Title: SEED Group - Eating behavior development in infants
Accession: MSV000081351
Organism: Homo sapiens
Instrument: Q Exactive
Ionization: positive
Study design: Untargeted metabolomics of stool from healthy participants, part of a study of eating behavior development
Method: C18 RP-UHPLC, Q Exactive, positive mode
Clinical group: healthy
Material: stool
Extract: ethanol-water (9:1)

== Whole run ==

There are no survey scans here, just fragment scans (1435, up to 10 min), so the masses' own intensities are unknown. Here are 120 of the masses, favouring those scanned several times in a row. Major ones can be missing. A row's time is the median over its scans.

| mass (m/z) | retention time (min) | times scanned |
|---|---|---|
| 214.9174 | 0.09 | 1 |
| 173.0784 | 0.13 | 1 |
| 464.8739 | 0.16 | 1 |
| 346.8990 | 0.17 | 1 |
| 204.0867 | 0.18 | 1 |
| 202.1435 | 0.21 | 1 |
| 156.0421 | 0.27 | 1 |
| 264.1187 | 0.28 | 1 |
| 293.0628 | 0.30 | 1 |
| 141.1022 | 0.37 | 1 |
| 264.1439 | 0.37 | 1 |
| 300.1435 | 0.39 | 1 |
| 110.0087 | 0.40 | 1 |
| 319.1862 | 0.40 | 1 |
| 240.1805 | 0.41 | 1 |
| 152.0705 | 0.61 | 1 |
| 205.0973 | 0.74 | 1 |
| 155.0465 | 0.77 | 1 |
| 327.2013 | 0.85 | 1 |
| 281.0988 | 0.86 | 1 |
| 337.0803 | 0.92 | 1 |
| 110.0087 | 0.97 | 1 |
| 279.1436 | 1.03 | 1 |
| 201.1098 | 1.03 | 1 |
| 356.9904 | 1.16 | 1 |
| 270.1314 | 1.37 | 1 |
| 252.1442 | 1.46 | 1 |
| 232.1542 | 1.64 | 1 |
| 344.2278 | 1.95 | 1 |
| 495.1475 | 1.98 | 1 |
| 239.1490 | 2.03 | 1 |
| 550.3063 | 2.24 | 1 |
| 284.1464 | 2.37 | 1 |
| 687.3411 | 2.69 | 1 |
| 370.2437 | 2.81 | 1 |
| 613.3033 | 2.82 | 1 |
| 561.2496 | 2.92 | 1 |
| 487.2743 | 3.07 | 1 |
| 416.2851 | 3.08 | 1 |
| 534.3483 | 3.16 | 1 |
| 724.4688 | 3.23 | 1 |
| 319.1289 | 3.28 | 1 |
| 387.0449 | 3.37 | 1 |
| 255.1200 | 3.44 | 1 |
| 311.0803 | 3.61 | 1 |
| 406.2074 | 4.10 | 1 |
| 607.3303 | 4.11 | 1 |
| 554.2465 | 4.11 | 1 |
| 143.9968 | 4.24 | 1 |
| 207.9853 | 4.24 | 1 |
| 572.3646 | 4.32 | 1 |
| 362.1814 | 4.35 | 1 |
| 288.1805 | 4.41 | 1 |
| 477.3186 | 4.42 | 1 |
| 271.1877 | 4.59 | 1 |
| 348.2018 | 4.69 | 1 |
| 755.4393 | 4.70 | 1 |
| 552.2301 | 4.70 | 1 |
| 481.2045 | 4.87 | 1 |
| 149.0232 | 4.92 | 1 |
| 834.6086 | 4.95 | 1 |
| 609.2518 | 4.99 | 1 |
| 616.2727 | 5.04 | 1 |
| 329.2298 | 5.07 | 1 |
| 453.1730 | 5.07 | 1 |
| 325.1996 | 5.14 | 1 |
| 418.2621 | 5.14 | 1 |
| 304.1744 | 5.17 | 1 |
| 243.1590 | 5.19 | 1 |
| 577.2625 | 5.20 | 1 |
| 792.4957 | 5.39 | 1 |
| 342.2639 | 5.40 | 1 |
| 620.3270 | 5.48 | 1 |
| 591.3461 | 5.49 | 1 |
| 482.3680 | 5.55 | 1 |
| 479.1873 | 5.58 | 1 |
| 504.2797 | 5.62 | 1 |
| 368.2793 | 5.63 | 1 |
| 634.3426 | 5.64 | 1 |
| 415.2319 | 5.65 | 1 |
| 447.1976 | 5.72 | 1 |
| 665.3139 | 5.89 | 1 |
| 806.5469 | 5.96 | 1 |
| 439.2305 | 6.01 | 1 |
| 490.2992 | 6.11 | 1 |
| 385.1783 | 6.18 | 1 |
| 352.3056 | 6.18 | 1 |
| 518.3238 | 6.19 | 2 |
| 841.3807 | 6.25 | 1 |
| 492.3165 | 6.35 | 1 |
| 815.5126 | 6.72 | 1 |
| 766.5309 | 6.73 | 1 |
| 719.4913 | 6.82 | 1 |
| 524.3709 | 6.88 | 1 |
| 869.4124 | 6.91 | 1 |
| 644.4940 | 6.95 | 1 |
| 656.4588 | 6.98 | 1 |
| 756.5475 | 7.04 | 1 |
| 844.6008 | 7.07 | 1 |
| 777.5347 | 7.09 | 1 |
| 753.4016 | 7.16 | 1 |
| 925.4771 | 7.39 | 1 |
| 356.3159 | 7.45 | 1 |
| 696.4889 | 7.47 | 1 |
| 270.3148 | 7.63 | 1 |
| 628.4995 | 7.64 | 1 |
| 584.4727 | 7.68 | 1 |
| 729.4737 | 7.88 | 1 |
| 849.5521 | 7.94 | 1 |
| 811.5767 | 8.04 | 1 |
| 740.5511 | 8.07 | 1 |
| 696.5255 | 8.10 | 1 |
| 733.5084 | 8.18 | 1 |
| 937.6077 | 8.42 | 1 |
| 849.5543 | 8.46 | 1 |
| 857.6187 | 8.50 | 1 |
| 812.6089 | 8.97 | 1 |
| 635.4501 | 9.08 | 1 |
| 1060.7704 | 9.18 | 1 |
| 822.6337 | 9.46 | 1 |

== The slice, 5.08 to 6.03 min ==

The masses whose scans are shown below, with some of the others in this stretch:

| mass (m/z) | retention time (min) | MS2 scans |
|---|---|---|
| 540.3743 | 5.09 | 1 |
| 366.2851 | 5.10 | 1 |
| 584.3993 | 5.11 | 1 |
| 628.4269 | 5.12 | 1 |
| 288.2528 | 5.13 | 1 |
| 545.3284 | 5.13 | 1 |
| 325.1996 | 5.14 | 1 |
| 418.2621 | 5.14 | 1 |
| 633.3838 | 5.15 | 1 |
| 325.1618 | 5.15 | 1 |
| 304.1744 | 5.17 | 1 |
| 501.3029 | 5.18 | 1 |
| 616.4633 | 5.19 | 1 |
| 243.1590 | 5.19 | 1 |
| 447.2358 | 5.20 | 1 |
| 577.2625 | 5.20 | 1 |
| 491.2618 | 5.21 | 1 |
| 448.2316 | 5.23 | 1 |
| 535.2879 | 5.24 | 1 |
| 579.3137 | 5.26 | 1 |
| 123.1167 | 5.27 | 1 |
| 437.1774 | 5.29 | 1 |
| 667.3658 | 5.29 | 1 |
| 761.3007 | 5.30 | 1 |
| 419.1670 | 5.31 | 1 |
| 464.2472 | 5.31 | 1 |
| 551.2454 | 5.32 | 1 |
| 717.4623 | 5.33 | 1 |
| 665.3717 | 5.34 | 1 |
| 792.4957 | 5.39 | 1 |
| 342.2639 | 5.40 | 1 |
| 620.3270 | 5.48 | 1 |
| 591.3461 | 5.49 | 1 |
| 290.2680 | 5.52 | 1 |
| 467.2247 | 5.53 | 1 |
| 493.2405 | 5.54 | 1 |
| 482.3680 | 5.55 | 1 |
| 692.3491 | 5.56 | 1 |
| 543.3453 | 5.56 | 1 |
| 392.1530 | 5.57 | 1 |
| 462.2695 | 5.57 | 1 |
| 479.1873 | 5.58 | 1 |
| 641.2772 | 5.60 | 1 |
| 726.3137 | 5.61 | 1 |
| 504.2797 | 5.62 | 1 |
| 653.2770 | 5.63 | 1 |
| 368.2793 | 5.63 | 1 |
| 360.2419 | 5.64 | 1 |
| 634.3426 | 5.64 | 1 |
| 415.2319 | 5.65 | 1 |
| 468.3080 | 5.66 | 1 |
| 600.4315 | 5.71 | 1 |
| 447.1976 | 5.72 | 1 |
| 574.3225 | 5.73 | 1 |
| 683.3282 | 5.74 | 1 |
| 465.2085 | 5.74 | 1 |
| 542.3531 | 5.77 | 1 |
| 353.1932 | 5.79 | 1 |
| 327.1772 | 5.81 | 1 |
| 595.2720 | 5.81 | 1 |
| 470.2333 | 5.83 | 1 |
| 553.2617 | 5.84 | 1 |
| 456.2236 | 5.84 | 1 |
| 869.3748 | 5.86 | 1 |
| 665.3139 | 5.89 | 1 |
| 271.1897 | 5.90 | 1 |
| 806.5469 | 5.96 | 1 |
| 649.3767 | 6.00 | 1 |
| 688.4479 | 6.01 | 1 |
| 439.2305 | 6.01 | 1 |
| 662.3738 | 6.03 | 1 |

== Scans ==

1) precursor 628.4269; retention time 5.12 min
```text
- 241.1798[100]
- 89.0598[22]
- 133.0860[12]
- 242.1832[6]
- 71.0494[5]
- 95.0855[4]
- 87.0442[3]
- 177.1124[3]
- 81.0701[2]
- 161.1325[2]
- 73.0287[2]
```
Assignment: Likely formula C30H58O12 ([M+NH4]+, ion C30H62NO12+).
Peaks:
  71.0494 = C4H7O+
  89.0598 = C4H9O2+
  95.0855 = C7H11+
  241.1798 = C14H25O3+

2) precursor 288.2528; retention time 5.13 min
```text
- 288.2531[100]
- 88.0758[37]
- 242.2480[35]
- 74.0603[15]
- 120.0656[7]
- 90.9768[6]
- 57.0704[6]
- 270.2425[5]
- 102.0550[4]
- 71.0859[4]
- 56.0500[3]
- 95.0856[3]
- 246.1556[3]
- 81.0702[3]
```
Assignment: Likely formula C16H33NO3 ([M+H]+, ion C16H34NO3+). Likely class: Carboxylic acids and derivatives.
Possible structures for C16H33NO3 [M+H]+ (probability):
  2-[dodecyl(2-hydroxyethyl)amino]acetic acid, CCCCCCCCCCCCN(CCO)CC(=O)O (0.25)
  not listed (0.75)
Peaks:
  56.0500 = C3H6N+
  57.0704 = C4H9+
  71.0859 = C5H11+
  74.0603 = C3H8NO+
  81.0702 = C6H9+
  88.0758 = C4H10NO+
  95.0856 = C7H11+
  102.0550 = C4H8NO2+ (loss of C12H26O)
  120.0656 = C4H10NO3+ (loss of C12H24)
  242.2480 = C15H32NO+ (loss of CH2O2)
  270.2425 = C16H32NO2+ (loss of H2O)
  288.2531 = precursor

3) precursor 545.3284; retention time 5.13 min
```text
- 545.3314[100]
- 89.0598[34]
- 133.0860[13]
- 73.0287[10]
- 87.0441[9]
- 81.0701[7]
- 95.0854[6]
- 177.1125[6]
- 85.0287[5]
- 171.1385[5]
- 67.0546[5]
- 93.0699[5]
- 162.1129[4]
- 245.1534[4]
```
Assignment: Likely formula C26H50O10 ([M+Na]+, ion C26H50NaO10+). Another ion of the same compound would help confirm this.
Peaks:
  67.0546 = C5H7+
  73.0287 = C3H5O2+
  81.0701 = C6H9+
  85.0287 = C4H5O2+
  87.0441 = C4H7O2+
  89.0598 = C4H9O2+
  93.0699 = C7H9+
  95.0854 = C7H11+
  171.1385 = C10H19O2+
  177.1125 = C8H17O4+
  245.1534 = C16H21O2+
  545.3314 = precursor

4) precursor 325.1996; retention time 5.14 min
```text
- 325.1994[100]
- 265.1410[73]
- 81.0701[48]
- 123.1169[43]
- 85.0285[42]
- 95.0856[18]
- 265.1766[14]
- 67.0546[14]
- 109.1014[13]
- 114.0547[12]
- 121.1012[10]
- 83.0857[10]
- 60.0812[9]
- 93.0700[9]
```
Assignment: Likely formula C16H30O5 ([M+Na]+, ion C16H30NaO5+).
Peaks:
  67.0546 = C5H7+
  81.0701 = C6H9+
  83.0857 = C6H11+
  85.0285 = C4H5O2+
  93.0700 = C7H9+
  95.0856 = C7H11+
  109.1014 = C8H13+
  121.1012 = C9H13+
  123.1169 = C9H15+
  265.1410 = C13H22NaO4+ (loss of C3H8O)
  265.1766 = C14H26NaO3+ (loss of C2H4O2)
  325.1994 = precursor

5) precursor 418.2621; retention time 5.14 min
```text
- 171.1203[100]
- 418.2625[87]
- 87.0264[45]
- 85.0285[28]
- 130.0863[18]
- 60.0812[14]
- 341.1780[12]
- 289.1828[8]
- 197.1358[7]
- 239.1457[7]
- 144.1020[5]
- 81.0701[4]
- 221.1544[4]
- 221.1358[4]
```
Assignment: Candidate ion formulas, none certain: C21H40NO5S+ 0.84. Top candidate: [M+H]+ of C21H39NO5S. Under C21H40NO5S+: assigned ions: 341.1780 C18H29O4S+, 289.1828 C15H29O3S+, 239.1457 C14H23OS+, 221.1544 C14H21O2+, 197.1358 C12H21S+, 171.1203 C10H19S+, 144.1020 C7H14NO2+, 130.0863 C6H12NO2+, 87.0264 C4H7S+, 85.0285 C4H5O2+, 81.0701 C6H9+, 60.0812 C3H10N+. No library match.

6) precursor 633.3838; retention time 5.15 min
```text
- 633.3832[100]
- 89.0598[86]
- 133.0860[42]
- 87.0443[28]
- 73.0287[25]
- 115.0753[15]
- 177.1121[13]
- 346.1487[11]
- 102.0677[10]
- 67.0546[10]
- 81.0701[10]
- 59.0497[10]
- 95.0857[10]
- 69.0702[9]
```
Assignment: Elutes with scan 1, and together they fit one molecule, C30H58O12, as [M+NH4]+ there and [M+Na]+ here. That would make the ion C30H58NaO12+.
Peaks:
  59.0497 = C3H7O+
  67.0546 = C5H7+
  69.0702 = C5H9+
  73.0287 = C3H5O2+
  81.0701 = C6H9+
  87.0443 = C4H7O2+
  89.0598 = C4H9O2+
  95.0857 = C7H11+
  115.0753 = C6H11O2+
  177.1121 = C8H17O4+
  633.3832 = precursor

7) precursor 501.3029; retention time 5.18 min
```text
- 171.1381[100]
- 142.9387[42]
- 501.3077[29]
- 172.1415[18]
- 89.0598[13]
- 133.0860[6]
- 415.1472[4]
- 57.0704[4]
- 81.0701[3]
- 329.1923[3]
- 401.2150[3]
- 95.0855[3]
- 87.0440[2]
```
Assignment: Fragments with one fitting formula: 171.1381 C10H19O2+, 89.0598 C4H9O2+. No formula scored well. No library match.

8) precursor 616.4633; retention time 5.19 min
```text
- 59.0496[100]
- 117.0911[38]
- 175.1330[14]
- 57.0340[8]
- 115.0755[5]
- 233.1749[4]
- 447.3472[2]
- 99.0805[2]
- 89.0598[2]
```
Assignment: Likely PPG (10), CC(O)COC(C)COC(C)COC(C)COC(C)COC(C)COC(C)COC(C)COC(C)COC(C)CO (C30H62O11, [M+NH4]+).
Possible structures for C30H62O11 [M+NH4]+ (probability):
  PPG (10), CC(O)COC(C)COC(C)COC(C)COC(C)COC(C)COC(C)COC(C)COC(C)COC(C)CO (0.81)
  CC(O)COC(C)COC(C)COC(C)COC(C)COCC(C)OCC(C)OCC(C)OCC(C)OCC(C)O (0.06)
  not listed (0.13)
Peaks:
  57.0340 = C3H5O+
  59.0496 = C3H7O+
  115.0755 = C6H11O2+
  117.0911 = C6H13O2+
  175.1330 = C9H19O3+

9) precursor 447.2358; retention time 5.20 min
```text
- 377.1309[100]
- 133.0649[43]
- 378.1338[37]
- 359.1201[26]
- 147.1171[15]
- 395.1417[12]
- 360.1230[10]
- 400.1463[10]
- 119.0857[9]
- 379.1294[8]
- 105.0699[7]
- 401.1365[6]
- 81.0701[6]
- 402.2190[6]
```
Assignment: Fragments with one fitting formula: 147.1171 C11H15+, 119.0857 C9H11+, 105.0699 C8H9+, 81.0701 C6H9+. No formula scored well. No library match.

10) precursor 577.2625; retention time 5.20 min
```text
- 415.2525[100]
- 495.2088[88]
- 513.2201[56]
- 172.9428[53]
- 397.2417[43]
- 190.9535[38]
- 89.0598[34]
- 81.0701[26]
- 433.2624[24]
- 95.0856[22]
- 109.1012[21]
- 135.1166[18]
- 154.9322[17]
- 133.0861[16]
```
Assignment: Best ion formula, uncertain: C26H37N6O9+. The call may need more than this one scan.
Peaks:
  81.0701 = C6H9+
  89.0598 = C4H9O2+
  95.0856 = C7H11+
  109.1012 = C8H13+
  135.1166 = C10H15+
  495.2088 = C22H31N4O9+ (loss of C4H6N2)
  513.2201 = C25H31N5O7+•

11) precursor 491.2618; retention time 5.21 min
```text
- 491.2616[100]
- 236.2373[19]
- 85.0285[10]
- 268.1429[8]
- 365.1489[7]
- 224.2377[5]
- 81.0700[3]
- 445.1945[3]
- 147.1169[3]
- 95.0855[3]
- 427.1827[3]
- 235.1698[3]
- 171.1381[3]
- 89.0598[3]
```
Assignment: Fragments with one fitting formula: 171.1381 C10H19O2+, 147.1169 C11H15+, 95.0855 C7H11+, 89.0598 C4H9O2+, 85.0285 C4H5O2+, 81.0700 C6H9+. No formula scored well. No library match.

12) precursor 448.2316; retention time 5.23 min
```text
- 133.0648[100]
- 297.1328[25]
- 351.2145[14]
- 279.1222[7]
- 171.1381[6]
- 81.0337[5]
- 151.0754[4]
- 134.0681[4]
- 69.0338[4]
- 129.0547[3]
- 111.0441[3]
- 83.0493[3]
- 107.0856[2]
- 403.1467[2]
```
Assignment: Likely formula C24H30O7 ([M+NH4]+, ion C24H34NO7+).
Peaks:
  81.0337 = C5H5O+
  133.0648 = C9H9O+
  151.0754 = C9H11O2+
  171.1381 = C10H19O2+
  279.1222 = C15H19O5+ (loss of C9H15NO2)
  297.1328 = C15H21O6+ (loss of C9H13NO)

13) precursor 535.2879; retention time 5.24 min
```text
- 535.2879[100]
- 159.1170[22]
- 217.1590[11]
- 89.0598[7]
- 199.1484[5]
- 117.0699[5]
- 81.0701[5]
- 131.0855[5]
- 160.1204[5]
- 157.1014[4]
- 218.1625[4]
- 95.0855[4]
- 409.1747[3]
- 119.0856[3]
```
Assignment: Fragments with one fitting formula: 159.1170 C12H15+, 157.1014 C12H13+, 131.0855 C10H11+, 119.0856 C9H11+, 117.0699 C9H9+, 95.0855 C7H11+, 89.0598 C4H9O2+, 81.0701 C6H9+. No formula scored well. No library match.

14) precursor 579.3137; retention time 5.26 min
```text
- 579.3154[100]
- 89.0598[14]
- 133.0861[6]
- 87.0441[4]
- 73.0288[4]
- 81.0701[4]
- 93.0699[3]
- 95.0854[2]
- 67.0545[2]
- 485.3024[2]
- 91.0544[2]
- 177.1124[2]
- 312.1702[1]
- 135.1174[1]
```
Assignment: Fragments with one fitting formula: 135.1174 C10H15+, 95.0854 C7H11+, 93.0699 C7H9+, 91.0544 C7H7+, 89.0598 C4H9O2+, 87.0441 C4H7O2+, 81.0701 C6H9+, 73.0288 C3H5O2+, 67.0545 C5H7+. No formula scored well. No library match.

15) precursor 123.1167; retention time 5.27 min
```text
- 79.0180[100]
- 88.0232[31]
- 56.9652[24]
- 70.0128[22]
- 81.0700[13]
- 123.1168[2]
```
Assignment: Best ion formula, uncertain: C9H15+. Much of the strong signal is not assigned to this ion.

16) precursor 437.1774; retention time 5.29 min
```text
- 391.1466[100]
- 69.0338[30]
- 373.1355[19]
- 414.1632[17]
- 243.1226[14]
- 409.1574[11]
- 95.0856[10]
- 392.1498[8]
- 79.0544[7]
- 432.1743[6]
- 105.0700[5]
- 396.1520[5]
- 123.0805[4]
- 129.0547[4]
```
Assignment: Fragments with one fitting formula: 105.0700 C8H9+, 95.0856 C7H11+, 79.0544 C6H7+, 69.0338 C4H5O+. No formula scored well. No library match.

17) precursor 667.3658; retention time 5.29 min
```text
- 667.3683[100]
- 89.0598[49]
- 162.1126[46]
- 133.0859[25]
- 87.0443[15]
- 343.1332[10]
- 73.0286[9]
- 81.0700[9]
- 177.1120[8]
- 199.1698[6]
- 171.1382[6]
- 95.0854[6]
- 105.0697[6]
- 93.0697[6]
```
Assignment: Fragments with one fitting formula: 171.1382 C10H19O2+, 162.1126 C7H16NO3+, 105.0697 C8H9+, 95.0854 C7H11+, 93.0697 C7H9+, 89.0598 C4H9O2+, 87.0443 C4H7O2+, 81.0700 C6H9+, 73.0286 C3H5O2+. Candidate ion formulas, none certain: C30H55N2O14+ 0.12. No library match.

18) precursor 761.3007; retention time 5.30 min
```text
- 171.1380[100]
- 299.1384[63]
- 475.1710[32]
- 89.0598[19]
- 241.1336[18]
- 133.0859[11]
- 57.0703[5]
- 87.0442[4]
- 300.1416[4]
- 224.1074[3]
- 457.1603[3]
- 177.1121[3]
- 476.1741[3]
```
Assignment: Tentatively C=CC1=C(C)C(=Cc2[nH]c(Cc3[nH]c(C=C4NC(=O)C(C)=C4C=C)c(C)c3CCC(=O)O)c(CCC(=O)OC3C(O)OC(C(=O)O)C(O)C3O)c2C)NC1=O or a related isomer (C39H44N4O12, [M+H]+). Likely class: Tetrapyrroles and derivatives.
Peaks:
  57.0703 = C4H9+
  87.0442 = C4H7O2+
  89.0598 = C4H9O2+
  171.1380 = C10H19O2+
  241.1336 = C15H17N2O+
  299.1384 = C17H19N2O3+
  475.1710 = C23H27N2O9+

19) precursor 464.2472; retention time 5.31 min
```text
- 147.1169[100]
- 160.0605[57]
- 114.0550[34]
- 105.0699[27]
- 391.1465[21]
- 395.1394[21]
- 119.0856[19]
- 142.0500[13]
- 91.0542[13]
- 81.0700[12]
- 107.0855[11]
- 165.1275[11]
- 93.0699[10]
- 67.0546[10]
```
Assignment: Best ion formula, uncertain: C21H38NO10+. This scan alone may not settle the call.
Peaks:
  67.0546 = C5H7+
  81.0700 = C6H9+
  91.0542 = C7H7+
  93.0699 = C7H9+
  105.0699 = C8H9+
  107.0855 = C8H11+
  119.0856 = C9H11+
  147.1169 = C11H15+
  160.0605 = C6H10NO4+
  165.1275 = C11H17O+

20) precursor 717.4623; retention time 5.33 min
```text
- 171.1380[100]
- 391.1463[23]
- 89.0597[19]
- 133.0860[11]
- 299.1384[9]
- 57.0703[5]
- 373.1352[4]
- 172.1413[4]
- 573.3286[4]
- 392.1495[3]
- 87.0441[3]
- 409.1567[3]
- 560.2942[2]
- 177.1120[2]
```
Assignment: Likely formula C34H68O15 ([M+H]+, ion C34H69O15+). Likely class: Fatty Acyls.
Possible structures for C34H68O15 [M+H]+ (probability):
  CCCCCCCC(=O)OCCOCCOCCOCCOCCOCCOCCOCCOCCOCCOCCOCCOCCO (0.41)
  CCCCC(CC)C(=O)OCCOCCOCCOCCOCCOCCOCCOCCOCCOCCOCCOCCOCCO (0.24)
  not listed (0.35)
Peaks:
  57.0703 = C4H9+
  89.0597 = C4H9O2+
  171.1380 = C10H19O2+
  373.1352 = C13H25O12+
  391.1463 = C13H27O13+

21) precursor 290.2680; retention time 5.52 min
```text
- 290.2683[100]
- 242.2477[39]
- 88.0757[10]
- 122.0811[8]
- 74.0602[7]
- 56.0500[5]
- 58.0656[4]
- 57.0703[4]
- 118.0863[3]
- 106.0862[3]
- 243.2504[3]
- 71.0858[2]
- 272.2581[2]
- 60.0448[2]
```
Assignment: Tentatively N,N-bis(2-hydroxyethyl)dodecan-1-amine oxide, CCCCCCCCCCCC[N+]([O-])(CCO)CCO or a related isomer (C16H35NO3, [M+H]+).
Possible structures for C16H35NO3 [M+H]+ (probability):
  N,N-bis(2-hydroxyethyl)dodecan-1-amine oxide, CCCCCCCCCCCC[N+]([O-])(CCO)CCO (0.37)
  not listed (0.63)
Peaks:
  56.0500 = C3H6N+
  57.0703 = C4H9+
  58.0656 = C3H8N+
  60.0448 = C2H6NO+
  71.0858 = C5H11+
  74.0602 = C3H8NO+
  88.0757 = C4H10NO+
  106.0862 = C4H12NO2+ (loss of C12H24O)
  118.0863 = C5H12NO2+ (loss of C11H24O)
  122.0811 = C4H12NO3+ (loss of C12H24)
  242.2477 = C15H32NO+ (loss of CH4O2)
  272.2581 = C16H34NO2+ (loss of H2O)
  290.2683 = precursor

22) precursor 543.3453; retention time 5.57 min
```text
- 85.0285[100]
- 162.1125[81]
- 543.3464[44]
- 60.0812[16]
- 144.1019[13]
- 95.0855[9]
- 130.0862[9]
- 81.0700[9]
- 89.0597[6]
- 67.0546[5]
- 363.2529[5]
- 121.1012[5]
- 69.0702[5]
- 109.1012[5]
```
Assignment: Fragments with one fitting formula: 162.1125 C7H16NO3+, 144.1019 C7H14NO2+, 130.0862 C6H12NO2+, 121.1012 C9H13+, 95.0855 C7H11+, 89.0597 C4H9O2+, 85.0285 C4H5O2+, 81.0700 C6H9+, 67.0546 C5H7+, 60.0812 C3H10N+. Candidate ion formulas, none certain: C28H51N2O6S+ 0.37. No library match.

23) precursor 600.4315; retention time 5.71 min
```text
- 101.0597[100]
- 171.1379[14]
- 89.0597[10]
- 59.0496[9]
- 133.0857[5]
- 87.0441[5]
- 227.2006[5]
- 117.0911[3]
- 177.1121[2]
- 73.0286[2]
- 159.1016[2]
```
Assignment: Best ion formula, uncertain: C29H62NO11+.
Possible structures for C29H58O11 [M+NH4]+ (probability):
  CC(=O)OCC(C)OCC(C)OCC(C)OCC(C)OCC(C)OCC(C)OCC(C)OCC(C)OCC(C)O (in silico) (0.09)
  CCC(=O)OCCOCC(C)OCC(C)OCC(C)OCC(C)OCC(C)OCC(C)OCC(C)OCC(C)O (in silico) (0.04)
  not listed (0.87)
Peaks:
  59.0496 = C3H7O+
  87.0441 = C4H7O2+
  89.0597 = C4H9O2+
  101.0597 = C5H9O2+
  171.1379 = C10H19O2+
  227.2006 = C14H27O2+

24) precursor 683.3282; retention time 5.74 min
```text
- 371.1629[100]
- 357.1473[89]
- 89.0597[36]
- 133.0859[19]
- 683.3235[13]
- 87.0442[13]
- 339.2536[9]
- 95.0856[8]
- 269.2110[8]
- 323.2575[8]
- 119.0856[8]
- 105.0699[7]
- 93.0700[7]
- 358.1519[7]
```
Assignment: Candidate ion formulas, none certain: C34H51O14+ 0.72. Top candidate: [M+H]+ of C34H50O14. Under C34H51O14+: peaks explained: 371.1629 C25H23O3+, 357.1473 C24H21O3+, 339.2536 C20H35O4+, 323.2575 C20H35O3+, 269.2110 C16H29O3+, 119.0856 C9H11+, 105.0699 C8H9+, 95.0856 C7H11+, 93.0700 C7H9+, 89.0597 C4H9O2+, 87.0442 C4H7O2+. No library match.

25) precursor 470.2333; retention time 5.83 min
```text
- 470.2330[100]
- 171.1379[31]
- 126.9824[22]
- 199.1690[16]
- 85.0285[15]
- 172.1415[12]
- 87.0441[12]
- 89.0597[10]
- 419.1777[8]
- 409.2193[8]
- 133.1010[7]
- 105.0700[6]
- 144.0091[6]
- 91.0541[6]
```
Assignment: Fragments with one fitting formula: 171.1379 C10H19O2+, 105.0700 C8H9+, 91.0541 C7H7+, 89.0597 C4H9O2+, 87.0441 C4H7O2+, 85.0285 C4H5O2+. No formula scored well. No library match.

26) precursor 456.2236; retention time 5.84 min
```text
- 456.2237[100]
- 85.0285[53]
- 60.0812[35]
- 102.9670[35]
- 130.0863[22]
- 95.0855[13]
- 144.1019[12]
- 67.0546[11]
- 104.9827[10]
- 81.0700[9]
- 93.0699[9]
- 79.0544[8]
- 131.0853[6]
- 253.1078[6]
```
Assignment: Fragments with one fitting formula: 144.1019 C7H14NO2+, 131.0853 C10H11+, 130.0863 C6H12NO2+, 95.0855 C7H11+, 93.0699 C7H9+, 85.0285 C4H5O2+, 81.0700 C6H9+, 79.0544 C6H7+, 67.0546 C5H7+, 60.0812 C3H10N+. Candidate ion formulas, none certain: C23H38NO4S2+ 0.18. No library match.

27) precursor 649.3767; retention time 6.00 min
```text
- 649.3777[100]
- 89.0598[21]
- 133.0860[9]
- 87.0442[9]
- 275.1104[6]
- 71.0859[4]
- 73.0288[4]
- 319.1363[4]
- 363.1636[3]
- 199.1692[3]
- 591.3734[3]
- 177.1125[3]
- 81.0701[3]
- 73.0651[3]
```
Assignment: Tentatively CCCCCCCCCC(=O)OCCOCCOCCOCCOCCOCCOCCOCCOCCOCC(=O)O (C30H58O13, [M+Na]+).
Possible structures for C30H58O13 [M+Na]+ (probability):
  CCCCCCCCCC(=O)OCCOCCOCCOCCOCCOCCOCCOCCOCCOCC(=O)O (0.67)
  not listed (0.33)
Peaks:
  71.0859 = C5H11+
  73.0288 = C3H5O2+
  73.0651 = C4H9O+
  81.0701 = C6H9+
  87.0442 = C4H7O2+
  89.0598 = C4H9O2+
  177.1125 = C8H17O4+
  199.1692 = C12H23O2+
  275.1104 = C10H20NaO7+
  319.1363 = C12H24NaO8+
  649.3777 = precursor

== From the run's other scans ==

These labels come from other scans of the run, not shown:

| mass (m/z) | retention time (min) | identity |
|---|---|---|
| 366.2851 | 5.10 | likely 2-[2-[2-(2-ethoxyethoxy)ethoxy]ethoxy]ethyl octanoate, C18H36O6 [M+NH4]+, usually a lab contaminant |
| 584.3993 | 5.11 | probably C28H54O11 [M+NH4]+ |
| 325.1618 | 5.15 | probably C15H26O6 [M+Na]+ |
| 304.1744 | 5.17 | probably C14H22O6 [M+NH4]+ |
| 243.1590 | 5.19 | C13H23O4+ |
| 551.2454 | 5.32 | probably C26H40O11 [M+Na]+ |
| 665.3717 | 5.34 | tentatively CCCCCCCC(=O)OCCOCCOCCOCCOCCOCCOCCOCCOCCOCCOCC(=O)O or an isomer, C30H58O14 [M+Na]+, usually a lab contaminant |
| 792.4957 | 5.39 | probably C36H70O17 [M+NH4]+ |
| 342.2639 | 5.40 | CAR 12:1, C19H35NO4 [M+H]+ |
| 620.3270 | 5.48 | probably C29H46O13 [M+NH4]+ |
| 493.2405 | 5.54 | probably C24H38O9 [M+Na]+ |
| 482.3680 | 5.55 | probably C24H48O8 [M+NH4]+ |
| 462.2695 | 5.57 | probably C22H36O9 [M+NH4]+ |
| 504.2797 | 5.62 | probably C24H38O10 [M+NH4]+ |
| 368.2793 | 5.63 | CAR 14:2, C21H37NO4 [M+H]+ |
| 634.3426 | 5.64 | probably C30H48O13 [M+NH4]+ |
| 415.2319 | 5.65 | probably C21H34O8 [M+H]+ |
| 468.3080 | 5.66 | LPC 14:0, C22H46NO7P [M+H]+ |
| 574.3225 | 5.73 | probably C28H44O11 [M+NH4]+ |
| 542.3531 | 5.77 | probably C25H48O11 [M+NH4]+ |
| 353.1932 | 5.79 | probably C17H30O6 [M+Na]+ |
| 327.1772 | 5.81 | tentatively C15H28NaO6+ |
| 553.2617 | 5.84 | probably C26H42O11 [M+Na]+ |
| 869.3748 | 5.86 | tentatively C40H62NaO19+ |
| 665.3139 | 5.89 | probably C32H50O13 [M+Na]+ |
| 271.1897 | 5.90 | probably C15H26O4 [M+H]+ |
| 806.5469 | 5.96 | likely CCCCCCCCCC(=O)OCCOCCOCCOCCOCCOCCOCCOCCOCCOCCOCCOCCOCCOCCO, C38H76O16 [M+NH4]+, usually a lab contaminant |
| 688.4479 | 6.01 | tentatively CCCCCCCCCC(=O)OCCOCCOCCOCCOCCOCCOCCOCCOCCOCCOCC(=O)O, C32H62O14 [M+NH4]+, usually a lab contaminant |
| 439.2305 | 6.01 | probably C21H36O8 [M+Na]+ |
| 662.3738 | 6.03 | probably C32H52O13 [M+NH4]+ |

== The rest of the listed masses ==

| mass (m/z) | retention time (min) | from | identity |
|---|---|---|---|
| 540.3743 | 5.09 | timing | probably [M+NH4]+ of the molecule that gives 545.3284 (C26H50O10) |
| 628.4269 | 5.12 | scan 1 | probably C30H58O12 [M+NH4]+ |
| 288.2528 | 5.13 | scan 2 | probably C16H33NO3 [M+H]+ |
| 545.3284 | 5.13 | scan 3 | probably C26H50O10 [M+Na]+ |
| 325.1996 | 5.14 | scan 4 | probably C16H30O5 [M+Na]+ |
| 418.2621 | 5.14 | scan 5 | not assigned |
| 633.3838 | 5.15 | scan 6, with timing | probably [M+Na]+ of the molecule that gives 628.4269 (C30H58O12) |
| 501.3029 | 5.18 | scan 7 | not assigned |
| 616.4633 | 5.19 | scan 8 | likely PPG (10), C30H62O11 [M+NH4]+, usually a lab contaminant |
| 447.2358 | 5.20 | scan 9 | not assigned |
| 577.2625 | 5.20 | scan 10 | tentatively C26H37N6O9+ |
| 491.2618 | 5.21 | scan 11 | not assigned |
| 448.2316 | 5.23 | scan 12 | probably C24H30O7 [M+NH4]+ |
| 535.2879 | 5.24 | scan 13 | not assigned |
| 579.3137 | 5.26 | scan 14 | not assigned |
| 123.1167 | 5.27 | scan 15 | tentatively C9H15+ (the spectrum may be mixed) |
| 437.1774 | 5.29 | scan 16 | not assigned |
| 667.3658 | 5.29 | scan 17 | not assigned |
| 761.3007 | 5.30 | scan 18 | tentatively C=CC1=C(C)C(=Cc2[nH]c(Cc3[nH]c(C=C4NC(=O)C(C)=C4C=C)c(C)c3CCC(=O)O)c(CCC(=O)OC3C(O)OC(C(=O)O)C(O)C3O)c2C)NC1=O or an isomer, C39H44N4O12 [M+H]+ |
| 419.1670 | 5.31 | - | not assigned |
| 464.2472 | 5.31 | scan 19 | tentatively C21H38NO10+ |
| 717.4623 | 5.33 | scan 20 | probably C34H68O15 [M+H]+ |
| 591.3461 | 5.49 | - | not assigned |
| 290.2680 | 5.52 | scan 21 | tentatively N,N-bis(2-hydroxyethyl)dodecan-1-amine oxide or an isomer, C16H35NO3 [M+H]+, usually a lab contaminant |
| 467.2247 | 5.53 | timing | probably [M+Na]+ of the molecule that gives 462.2695 (C22H36O9) |
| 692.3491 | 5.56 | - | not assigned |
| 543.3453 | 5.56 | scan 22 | not assigned |
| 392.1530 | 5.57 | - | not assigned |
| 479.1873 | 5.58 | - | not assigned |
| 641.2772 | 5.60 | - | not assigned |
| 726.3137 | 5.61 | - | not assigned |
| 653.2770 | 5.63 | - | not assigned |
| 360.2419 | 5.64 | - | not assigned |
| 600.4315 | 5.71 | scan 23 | tentatively C29H62NO11+ |
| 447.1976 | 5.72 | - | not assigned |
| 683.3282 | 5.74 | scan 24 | not assigned |
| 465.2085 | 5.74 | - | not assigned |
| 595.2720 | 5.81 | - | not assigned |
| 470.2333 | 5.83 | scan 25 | not assigned |
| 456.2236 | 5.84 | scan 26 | not assigned |
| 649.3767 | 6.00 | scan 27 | tentatively CCCCCCCCCC(=O)OCCOCCOCCOCCOCCOCCOCCOCCOCCOCC(=O)O, C30H58O13 [M+Na]+, usually a lab contaminant |

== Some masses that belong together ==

- At 5.12 min, 2 masses probably come from one molecule, C30H58O12: 628.4269 [M+NH4]+ and 633.3838 [M+Na]+.
- At 5.13 min, 2 masses probably come from one molecule, C26H50O10: 545.3284 [M+Na]+ and 540.3743 [M+NH4]+.
- At 5.57 min, 2 masses probably come from one molecule, C22H36O9: 462.2695 [M+NH4]+ and 467.2247 [M+Na]+.